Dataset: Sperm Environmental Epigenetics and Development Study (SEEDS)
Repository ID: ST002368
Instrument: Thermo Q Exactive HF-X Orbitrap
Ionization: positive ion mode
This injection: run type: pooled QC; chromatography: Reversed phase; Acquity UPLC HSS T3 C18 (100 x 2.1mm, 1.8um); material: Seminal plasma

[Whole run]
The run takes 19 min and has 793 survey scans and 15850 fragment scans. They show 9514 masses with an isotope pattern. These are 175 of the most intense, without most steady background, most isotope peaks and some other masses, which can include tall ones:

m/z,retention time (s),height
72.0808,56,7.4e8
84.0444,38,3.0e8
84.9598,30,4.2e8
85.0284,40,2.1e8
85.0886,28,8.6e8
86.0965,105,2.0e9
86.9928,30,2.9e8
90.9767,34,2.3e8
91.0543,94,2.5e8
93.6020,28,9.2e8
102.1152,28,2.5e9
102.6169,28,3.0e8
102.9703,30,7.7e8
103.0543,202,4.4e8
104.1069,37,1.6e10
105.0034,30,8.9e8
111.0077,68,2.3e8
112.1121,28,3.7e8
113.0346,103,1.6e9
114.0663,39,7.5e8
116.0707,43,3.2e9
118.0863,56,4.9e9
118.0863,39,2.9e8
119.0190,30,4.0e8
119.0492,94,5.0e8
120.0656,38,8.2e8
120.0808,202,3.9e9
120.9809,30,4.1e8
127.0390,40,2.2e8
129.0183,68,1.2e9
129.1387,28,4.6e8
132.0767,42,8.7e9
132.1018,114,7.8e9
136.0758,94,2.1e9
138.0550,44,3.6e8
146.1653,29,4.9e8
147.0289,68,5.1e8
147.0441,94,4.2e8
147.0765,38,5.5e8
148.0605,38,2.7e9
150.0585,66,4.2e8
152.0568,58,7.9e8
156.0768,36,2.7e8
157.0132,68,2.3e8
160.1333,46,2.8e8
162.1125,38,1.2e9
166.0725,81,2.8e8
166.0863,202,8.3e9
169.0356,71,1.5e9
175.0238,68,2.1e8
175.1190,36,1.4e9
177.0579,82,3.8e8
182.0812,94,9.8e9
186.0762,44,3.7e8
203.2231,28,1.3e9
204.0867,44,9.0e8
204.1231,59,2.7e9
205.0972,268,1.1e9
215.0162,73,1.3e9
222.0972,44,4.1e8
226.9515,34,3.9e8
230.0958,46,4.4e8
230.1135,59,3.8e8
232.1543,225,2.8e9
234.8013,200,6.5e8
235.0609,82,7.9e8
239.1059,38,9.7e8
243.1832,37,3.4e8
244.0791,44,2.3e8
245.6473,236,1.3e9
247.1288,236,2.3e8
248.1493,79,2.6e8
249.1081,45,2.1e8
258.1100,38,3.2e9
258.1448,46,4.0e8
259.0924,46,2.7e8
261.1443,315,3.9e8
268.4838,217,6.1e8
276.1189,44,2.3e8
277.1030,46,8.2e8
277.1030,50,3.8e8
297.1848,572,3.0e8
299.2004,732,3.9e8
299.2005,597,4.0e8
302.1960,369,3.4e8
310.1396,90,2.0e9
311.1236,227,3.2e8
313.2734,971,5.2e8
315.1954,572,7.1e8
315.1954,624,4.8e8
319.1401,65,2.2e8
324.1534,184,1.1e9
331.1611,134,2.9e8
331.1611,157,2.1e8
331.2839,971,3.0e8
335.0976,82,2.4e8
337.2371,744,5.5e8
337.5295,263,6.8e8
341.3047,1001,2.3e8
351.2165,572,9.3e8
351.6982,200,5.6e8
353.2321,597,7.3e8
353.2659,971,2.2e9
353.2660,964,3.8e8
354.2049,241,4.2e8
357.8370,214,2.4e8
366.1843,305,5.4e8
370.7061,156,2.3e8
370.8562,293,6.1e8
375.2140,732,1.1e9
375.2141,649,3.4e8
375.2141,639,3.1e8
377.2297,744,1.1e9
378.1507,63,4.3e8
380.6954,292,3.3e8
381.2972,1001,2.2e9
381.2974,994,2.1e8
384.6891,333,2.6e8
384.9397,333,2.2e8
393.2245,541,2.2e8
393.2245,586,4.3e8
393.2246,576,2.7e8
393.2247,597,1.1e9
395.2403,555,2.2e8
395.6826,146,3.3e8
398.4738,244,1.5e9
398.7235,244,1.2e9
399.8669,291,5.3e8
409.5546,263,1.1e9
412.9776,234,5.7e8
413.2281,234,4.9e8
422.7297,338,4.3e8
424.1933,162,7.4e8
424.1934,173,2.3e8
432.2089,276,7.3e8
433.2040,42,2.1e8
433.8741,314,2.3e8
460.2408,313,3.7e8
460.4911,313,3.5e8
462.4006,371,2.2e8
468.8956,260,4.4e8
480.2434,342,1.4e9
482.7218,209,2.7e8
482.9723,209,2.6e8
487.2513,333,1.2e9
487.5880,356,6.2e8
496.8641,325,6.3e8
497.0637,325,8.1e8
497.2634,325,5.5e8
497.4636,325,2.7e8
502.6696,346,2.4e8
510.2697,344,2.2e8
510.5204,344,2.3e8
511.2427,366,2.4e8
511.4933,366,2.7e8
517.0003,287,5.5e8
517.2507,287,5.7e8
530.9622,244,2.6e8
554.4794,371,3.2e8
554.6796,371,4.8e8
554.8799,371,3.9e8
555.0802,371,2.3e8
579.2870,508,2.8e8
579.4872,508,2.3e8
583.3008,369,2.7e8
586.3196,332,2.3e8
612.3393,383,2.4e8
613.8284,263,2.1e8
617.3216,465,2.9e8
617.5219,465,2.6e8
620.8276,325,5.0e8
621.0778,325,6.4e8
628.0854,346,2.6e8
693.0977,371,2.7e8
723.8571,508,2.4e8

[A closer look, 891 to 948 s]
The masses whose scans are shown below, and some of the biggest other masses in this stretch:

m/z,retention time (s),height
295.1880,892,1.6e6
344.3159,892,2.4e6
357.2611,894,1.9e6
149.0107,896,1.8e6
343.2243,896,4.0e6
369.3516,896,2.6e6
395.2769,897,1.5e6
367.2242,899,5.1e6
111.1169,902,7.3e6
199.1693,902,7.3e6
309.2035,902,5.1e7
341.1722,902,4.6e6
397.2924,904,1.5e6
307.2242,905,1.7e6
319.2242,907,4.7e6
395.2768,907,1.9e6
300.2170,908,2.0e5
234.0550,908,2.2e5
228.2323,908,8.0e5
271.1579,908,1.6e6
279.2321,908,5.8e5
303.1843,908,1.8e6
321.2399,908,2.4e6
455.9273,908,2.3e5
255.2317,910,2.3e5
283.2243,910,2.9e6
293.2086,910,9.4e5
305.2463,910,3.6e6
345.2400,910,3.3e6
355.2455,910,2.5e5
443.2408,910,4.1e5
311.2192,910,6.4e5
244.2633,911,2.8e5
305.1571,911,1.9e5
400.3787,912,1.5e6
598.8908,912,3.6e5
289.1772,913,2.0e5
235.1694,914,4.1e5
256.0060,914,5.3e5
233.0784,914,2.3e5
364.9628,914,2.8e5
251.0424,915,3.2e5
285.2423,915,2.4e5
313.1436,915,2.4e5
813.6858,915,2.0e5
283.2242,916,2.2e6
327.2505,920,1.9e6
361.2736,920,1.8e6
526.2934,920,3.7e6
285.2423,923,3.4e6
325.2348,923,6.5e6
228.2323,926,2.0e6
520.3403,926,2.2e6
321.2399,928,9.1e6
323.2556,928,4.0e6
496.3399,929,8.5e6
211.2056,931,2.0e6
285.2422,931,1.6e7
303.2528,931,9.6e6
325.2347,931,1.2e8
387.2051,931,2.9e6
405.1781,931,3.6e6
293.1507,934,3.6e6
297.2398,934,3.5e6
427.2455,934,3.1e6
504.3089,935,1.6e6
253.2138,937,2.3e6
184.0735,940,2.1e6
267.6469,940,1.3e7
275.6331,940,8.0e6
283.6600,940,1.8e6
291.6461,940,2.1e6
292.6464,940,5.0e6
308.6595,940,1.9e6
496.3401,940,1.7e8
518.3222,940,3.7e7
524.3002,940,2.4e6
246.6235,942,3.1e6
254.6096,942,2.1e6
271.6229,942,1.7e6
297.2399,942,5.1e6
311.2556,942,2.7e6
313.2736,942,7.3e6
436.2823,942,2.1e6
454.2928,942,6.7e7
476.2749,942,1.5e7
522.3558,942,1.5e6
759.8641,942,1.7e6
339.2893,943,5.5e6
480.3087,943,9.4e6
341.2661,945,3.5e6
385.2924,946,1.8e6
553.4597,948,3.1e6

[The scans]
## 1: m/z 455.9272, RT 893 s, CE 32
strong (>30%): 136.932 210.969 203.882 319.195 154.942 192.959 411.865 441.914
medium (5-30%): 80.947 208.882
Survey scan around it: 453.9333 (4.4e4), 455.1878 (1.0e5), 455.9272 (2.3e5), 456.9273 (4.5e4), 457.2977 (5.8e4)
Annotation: Reads as inorganic or metal-containing ion. (p = 0.80)

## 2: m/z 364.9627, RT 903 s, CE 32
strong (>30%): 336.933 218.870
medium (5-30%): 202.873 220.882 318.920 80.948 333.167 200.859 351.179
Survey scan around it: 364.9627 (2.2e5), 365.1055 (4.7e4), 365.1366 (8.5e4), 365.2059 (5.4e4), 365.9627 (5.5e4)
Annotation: Reads as inorganic or metal-containing ion. (p = 0.80)

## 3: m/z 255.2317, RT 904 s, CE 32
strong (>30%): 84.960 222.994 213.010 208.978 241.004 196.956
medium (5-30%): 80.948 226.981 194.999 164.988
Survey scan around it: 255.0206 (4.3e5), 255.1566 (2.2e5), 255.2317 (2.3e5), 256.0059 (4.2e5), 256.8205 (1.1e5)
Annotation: Ion formula probably C16H31O2+. The call may need more than this one scan. Much of the strong signal is not assigned to this ion. The spectrum may be mixed.

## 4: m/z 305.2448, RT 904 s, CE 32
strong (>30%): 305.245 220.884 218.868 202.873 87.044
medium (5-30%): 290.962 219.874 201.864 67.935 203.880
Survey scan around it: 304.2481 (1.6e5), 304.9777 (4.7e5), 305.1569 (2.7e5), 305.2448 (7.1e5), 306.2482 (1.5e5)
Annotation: Composition C18H34NaO2+; not identified further. This ion alone may not settle the call. Much of the strong signal is not assigned to this ion. The spectrum may be mixed.

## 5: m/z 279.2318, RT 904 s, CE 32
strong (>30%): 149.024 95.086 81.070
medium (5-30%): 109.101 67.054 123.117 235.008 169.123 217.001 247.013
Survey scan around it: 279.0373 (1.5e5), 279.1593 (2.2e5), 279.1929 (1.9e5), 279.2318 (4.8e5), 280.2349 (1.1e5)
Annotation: Low-mass fragments fit 169.123 C10H17O2+, 123.117 C9H15+, 109.101 C8H13+, 95.086 C7H11+, 81.070 C6H9+, 67.054 C5H7+. No confident formula. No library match. The spectrum may be mixed.

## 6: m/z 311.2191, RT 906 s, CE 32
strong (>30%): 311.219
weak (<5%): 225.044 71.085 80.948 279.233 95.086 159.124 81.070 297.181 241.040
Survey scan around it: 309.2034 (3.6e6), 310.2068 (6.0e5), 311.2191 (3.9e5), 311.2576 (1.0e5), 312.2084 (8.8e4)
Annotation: Ion formula probably C16H32NaO4+. This scan alone may not settle the call.

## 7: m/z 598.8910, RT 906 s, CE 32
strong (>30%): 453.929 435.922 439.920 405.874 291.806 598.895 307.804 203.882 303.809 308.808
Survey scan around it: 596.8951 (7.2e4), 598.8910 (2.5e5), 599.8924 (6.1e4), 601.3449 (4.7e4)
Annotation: Reads as inorganic or metal-containing ion. (p = 0.80)

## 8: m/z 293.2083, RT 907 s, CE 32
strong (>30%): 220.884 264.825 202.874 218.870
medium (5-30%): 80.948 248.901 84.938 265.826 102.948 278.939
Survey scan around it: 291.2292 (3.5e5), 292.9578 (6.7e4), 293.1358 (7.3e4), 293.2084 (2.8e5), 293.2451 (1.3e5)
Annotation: Reads as inorganic or metal-containing ion. (p = 0.80)

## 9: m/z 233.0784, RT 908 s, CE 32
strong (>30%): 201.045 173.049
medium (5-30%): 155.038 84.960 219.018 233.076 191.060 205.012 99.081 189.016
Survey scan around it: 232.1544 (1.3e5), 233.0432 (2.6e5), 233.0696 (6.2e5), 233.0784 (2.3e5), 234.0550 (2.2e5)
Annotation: Ion formula probably C11H14NaO4+. The call may need more than this one scan. Much of the strong signal is not assigned to this ion. The spectrum may be mixed.

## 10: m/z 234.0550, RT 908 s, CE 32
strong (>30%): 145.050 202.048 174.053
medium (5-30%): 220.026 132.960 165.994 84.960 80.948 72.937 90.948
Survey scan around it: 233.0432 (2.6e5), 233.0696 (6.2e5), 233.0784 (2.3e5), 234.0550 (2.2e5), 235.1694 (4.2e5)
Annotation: Low-mass fragments fit 145.050 C6H9O4+. No confident formula. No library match.

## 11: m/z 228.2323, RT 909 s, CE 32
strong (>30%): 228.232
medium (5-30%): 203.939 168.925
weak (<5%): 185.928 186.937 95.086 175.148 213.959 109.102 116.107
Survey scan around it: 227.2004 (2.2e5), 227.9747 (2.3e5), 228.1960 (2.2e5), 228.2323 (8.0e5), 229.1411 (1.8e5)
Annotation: Composition C14H30NO+; not identified further. This scan alone may not settle the call. The spectrum may be mixed.

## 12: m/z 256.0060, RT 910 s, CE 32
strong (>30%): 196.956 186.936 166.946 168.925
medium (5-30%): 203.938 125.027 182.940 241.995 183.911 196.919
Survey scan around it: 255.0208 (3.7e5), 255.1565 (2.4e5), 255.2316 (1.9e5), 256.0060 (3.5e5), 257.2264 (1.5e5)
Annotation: Reads as inorganic or metal-containing ion. (p = 0.80)

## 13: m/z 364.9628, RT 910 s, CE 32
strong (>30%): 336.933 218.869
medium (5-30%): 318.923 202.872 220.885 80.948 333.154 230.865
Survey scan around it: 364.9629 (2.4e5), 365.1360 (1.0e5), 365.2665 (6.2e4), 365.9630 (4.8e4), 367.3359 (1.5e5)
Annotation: Reads as inorganic or metal-containing ion. (p = 0.80)

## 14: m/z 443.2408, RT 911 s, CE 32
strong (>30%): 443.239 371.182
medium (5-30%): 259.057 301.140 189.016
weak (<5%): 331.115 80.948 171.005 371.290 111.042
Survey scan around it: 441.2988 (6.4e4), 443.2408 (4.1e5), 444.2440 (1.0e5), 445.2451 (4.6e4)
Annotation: C24H36NaO6+; most likely C24H36O6 as [M+Na]+. No structure assigned. (p = 0.94).
Peaks: 189.016 C8H6NaO4+; 259.057 C12H12NaO5+; 301.140 C16H22NaO4+; 331.115 C16H20NaO6+; 371.182 C20H28NaO5+ loss of C4H8O; 443.239 C24H36NaO6+ precursor

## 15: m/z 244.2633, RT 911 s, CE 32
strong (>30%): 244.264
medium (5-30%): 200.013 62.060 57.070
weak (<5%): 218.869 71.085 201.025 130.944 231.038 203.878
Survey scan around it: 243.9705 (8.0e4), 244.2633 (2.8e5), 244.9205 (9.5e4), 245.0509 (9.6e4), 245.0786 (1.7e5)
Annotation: C15H34NO+; most likely C15H33NO as [M+H]+. No structure assigned.

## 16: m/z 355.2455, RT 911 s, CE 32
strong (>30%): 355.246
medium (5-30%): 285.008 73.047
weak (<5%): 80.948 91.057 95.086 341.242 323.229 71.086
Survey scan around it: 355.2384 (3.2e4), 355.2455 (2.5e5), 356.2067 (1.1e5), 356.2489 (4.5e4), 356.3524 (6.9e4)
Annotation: Reads as siloxane background ion. (p = 0.95)

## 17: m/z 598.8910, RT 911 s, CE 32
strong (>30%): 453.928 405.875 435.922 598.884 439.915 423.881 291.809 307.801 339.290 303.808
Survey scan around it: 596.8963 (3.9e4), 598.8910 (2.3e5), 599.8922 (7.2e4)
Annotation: Reads as inorganic or metal-containing ion. (p = 0.80)

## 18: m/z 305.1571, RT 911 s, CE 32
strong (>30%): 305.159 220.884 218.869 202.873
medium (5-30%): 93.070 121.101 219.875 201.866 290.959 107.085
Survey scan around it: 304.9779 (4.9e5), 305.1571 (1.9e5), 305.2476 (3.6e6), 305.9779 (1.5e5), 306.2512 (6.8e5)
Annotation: Low-mass fragments fit 121.101 C9H13+, 107.085 C8H11+, 93.070 C7H9+. No confident formula. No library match. The spectrum may be mixed.

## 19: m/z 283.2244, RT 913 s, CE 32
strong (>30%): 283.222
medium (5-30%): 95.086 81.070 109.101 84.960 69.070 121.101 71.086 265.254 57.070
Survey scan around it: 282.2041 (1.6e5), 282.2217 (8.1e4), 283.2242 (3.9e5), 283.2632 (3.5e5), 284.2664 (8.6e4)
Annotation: Low-mass fragments fit 81.070 C6H9+, 71.086 C5H11+, 69.070 C5H9+, 57.070 C4H9+. No confident formula. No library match. The spectrum may be mixed.

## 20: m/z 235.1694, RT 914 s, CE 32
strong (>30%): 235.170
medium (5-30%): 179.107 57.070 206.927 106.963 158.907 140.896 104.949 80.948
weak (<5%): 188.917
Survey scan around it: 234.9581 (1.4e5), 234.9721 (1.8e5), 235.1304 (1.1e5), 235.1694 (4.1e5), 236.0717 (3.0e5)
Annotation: Composition C15H23O2+; not identified further. The spectrum may be mixed.

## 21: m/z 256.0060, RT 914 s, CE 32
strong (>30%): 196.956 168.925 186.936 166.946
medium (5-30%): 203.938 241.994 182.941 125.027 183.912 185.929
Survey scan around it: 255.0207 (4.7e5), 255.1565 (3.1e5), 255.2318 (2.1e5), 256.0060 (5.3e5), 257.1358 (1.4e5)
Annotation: Reads as inorganic or metal-containing ion. (p = 0.80)

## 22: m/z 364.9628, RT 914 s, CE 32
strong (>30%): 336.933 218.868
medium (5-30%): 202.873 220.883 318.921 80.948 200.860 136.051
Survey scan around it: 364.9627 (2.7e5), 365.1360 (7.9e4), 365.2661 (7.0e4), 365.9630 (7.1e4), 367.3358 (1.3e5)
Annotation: Reads as inorganic or metal-containing ion. (p = 0.80)

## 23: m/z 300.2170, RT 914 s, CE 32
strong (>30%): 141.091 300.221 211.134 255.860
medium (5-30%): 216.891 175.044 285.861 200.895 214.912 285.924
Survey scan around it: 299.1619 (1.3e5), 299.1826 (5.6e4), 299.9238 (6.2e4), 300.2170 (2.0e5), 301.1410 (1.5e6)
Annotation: Low-mass fragments fit 141.091 C8H13O2+. No confident formula. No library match. The spectrum may be mixed.

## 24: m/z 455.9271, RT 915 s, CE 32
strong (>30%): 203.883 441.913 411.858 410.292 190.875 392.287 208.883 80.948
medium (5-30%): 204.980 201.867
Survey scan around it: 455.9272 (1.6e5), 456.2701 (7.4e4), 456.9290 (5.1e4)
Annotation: Reads as inorganic or metal-containing ion. (p = 0.65)

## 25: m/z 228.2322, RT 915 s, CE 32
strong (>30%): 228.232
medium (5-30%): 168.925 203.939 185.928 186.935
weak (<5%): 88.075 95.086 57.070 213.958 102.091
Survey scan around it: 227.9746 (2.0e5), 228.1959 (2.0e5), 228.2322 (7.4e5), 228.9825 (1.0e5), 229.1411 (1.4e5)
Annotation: Composition C14H30NO+; not identified further. This scan alone may not settle the call.

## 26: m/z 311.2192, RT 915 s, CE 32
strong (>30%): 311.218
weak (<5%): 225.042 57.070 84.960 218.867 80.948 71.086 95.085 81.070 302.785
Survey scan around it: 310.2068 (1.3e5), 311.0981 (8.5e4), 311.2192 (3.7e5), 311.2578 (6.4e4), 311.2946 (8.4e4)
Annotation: Ion formula probably C16H32NaO4+. This scan alone may not settle the call.

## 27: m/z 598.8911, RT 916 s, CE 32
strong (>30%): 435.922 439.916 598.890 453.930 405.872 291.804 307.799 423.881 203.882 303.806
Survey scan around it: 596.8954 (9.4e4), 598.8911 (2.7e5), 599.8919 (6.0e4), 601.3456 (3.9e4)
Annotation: Reads as inorganic or metal-containing ion. (p = 0.80)

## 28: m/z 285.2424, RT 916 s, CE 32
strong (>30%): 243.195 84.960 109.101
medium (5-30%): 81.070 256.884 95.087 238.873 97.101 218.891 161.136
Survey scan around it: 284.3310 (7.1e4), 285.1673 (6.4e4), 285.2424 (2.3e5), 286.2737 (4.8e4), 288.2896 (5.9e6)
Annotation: Ion formula probably C17H33O3+. This scan alone may not settle the call.

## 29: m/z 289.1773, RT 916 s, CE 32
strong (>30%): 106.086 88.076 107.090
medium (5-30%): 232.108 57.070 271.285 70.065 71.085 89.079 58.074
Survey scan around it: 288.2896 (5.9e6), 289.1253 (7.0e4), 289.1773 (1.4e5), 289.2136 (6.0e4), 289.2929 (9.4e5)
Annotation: Low-mass fragments fit 106.086 C4H12NO2+, 88.076 C4H10NO+, 71.085 C5H11+, 70.065 C4H8N+, 57.070 C4H9+. Often a marker: 70.065 (proline immonium); isomers are possible. No confident formula. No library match. The spectrum may be mixed.

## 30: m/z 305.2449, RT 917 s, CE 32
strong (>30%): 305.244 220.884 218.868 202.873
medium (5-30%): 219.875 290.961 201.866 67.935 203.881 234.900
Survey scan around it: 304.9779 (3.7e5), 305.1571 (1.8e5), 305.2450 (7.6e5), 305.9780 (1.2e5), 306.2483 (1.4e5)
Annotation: Composition C18H34NaO2+; not identified further. This ion alone may not settle the call. Much of the strong signal is not assigned to this ion. The spectrum may be mixed.

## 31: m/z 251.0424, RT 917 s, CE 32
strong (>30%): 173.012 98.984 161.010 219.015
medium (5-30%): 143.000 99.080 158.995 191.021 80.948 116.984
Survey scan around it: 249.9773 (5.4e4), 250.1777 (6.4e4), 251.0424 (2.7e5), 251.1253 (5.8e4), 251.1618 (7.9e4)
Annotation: Reads as metal adduct ion. (p = 0.53) The spectrum may be mixed.

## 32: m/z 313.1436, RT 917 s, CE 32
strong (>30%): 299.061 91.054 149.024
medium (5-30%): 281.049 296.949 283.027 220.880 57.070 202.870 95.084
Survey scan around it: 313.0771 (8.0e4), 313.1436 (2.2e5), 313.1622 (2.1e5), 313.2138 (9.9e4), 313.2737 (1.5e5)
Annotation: Low-mass fragments fit 91.054 C7H7+, 57.070 C4H9+. Often a marker: 91.054 (benzyl or tropylium); isomers are possible. No confident formula. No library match. The spectrum may be mixed.

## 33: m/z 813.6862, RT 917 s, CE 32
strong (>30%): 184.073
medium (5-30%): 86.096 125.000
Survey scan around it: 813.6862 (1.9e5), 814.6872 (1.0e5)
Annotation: Lipid: SM 42:2;O2 (C47H93N2O6P, [M+H]+). Sum composition; the individual chains are not resolved.
Peaks: 86.096 C5H12N+; 125.000 C2H6O4P+; 184.073 C5H15NO4P+

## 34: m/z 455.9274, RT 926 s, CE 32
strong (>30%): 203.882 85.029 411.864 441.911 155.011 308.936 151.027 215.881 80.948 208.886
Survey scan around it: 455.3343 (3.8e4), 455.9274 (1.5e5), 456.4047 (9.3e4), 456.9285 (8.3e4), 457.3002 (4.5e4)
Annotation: Reads as inorganic or metal-containing ion. (p = 0.80)

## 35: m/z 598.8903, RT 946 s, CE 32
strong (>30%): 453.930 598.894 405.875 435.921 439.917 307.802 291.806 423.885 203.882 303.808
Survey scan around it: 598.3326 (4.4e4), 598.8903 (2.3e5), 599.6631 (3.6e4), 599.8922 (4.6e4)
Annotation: Reads as inorganic or metal-containing ion. (p = 0.80)

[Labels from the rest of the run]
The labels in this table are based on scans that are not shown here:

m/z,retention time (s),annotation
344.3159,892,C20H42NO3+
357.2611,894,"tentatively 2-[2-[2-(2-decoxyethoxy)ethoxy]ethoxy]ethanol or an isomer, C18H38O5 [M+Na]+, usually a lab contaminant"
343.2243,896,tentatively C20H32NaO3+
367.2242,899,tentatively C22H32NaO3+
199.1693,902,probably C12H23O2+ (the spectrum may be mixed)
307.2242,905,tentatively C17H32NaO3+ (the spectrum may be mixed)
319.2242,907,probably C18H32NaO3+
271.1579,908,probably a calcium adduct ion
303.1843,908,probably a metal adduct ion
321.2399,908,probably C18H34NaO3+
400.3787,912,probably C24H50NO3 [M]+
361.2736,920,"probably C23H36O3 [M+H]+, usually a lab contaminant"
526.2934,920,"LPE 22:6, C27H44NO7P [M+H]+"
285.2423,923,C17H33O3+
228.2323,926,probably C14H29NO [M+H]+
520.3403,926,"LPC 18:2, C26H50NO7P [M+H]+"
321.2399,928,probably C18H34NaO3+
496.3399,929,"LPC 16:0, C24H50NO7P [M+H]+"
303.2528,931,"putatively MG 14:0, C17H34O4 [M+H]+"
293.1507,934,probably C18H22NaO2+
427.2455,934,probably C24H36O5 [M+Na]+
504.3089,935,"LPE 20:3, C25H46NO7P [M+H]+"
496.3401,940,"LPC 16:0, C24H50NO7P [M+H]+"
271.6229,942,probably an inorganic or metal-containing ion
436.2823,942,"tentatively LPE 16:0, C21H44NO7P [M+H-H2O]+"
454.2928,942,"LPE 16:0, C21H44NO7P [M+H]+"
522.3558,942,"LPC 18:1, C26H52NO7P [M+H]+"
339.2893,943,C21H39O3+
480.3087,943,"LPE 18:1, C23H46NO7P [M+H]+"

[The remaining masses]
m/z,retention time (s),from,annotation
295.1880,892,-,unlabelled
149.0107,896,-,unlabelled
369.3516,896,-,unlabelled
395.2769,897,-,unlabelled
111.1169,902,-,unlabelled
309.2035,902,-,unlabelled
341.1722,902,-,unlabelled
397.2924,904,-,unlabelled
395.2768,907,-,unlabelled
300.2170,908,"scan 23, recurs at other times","unlabelled (perhaps background, or a peak's tail)"
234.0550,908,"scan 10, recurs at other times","unlabelled (perhaps background, or a peak's tail)"
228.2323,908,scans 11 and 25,probably C14H30NO+ (the spectrum may be mixed)
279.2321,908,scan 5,unlabelled
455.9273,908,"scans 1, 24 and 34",probably an inorganic or metal-containing ion
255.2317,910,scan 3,tentatively C16H31O2+ (the spectrum may be mixed)
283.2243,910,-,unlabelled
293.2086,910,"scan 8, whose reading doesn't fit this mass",unlabelled
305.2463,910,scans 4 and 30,probably C18H34NaO2+ (the spectrum may be mixed)
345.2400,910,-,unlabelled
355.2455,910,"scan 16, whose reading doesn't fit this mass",unlabelled
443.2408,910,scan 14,probably C24H36O6 [M+Na]+
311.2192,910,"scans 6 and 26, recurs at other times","tentatively C16H32NaO4+ (perhaps background, or a peak's tail)"
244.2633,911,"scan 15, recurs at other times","probably C15H33NO [M+H]+ (perhaps background, or a peak's tail)"
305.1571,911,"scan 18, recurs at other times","unlabelled (perhaps background, or a peak's tail)"
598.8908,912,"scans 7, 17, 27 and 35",probably an inorganic or metal-containing ion
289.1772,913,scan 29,unlabelled
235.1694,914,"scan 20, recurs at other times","probably C15H23O2+ (the spectrum may be mixed) (perhaps background, or a peak's tail)"
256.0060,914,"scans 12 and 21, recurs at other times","probably an inorganic or metal-containing ion (perhaps background, or a peak's tail)"
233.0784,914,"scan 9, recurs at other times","tentatively C11H14NaO4+ (the spectrum may be mixed) (perhaps background, or a peak's tail)"
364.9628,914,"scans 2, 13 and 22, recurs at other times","probably an inorganic or metal-containing ion (perhaps background, or a peak's tail)"
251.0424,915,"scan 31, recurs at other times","probably a metal adduct ion (perhaps background, or a peak's tail)"
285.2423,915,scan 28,tentatively C17H33O3+
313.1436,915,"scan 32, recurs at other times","unlabelled (perhaps background, or a peak's tail)"
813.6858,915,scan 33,"SM 42:2;O2, C47H93N2O6P [M+H]+"
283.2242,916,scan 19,unlabelled
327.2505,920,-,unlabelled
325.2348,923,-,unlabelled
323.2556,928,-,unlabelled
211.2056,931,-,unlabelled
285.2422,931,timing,probably [M+H-H2O]+ of the molecule that gives 303.2528 (putatively MG 14:0)
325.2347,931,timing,probably [M+Na]+ of the molecule that gives 303.2528 (putatively MG 14:0)
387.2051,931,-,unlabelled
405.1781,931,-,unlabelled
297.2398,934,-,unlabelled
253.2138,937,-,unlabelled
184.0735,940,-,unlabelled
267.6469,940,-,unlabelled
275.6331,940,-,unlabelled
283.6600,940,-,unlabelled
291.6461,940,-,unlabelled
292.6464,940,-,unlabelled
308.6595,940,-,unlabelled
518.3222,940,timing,probably [M+Na]+ of the molecule that gives 496.3401 (LPC 16:0)
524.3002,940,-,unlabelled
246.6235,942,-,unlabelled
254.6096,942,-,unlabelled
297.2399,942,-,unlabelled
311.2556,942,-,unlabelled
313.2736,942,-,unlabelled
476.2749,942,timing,probably [M+Na]+ of the molecule that gives 454.2928 (LPE 16:0)
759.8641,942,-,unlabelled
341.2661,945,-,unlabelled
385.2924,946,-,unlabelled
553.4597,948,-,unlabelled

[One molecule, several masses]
- At 931 s, 3 masses probably come from one molecule, putatively MG 14:0 (C17H34O4): 303.2528 [M+H]+, 325.2347 [M+Na]+ and 285.2422 [M+H-H2O]+.
- At 940 s, 2 masses probably come from one molecule, LPC 16:0 (C24H50NO7P): 496.3401 [M+H]+ and 518.3222 [M+Na]+.
- At 942 s, 2 masses probably come from one molecule, LPE 16:0 (C21H44NO7P): 454.2928 [M+H]+ and 476.2749 [M+Na]+.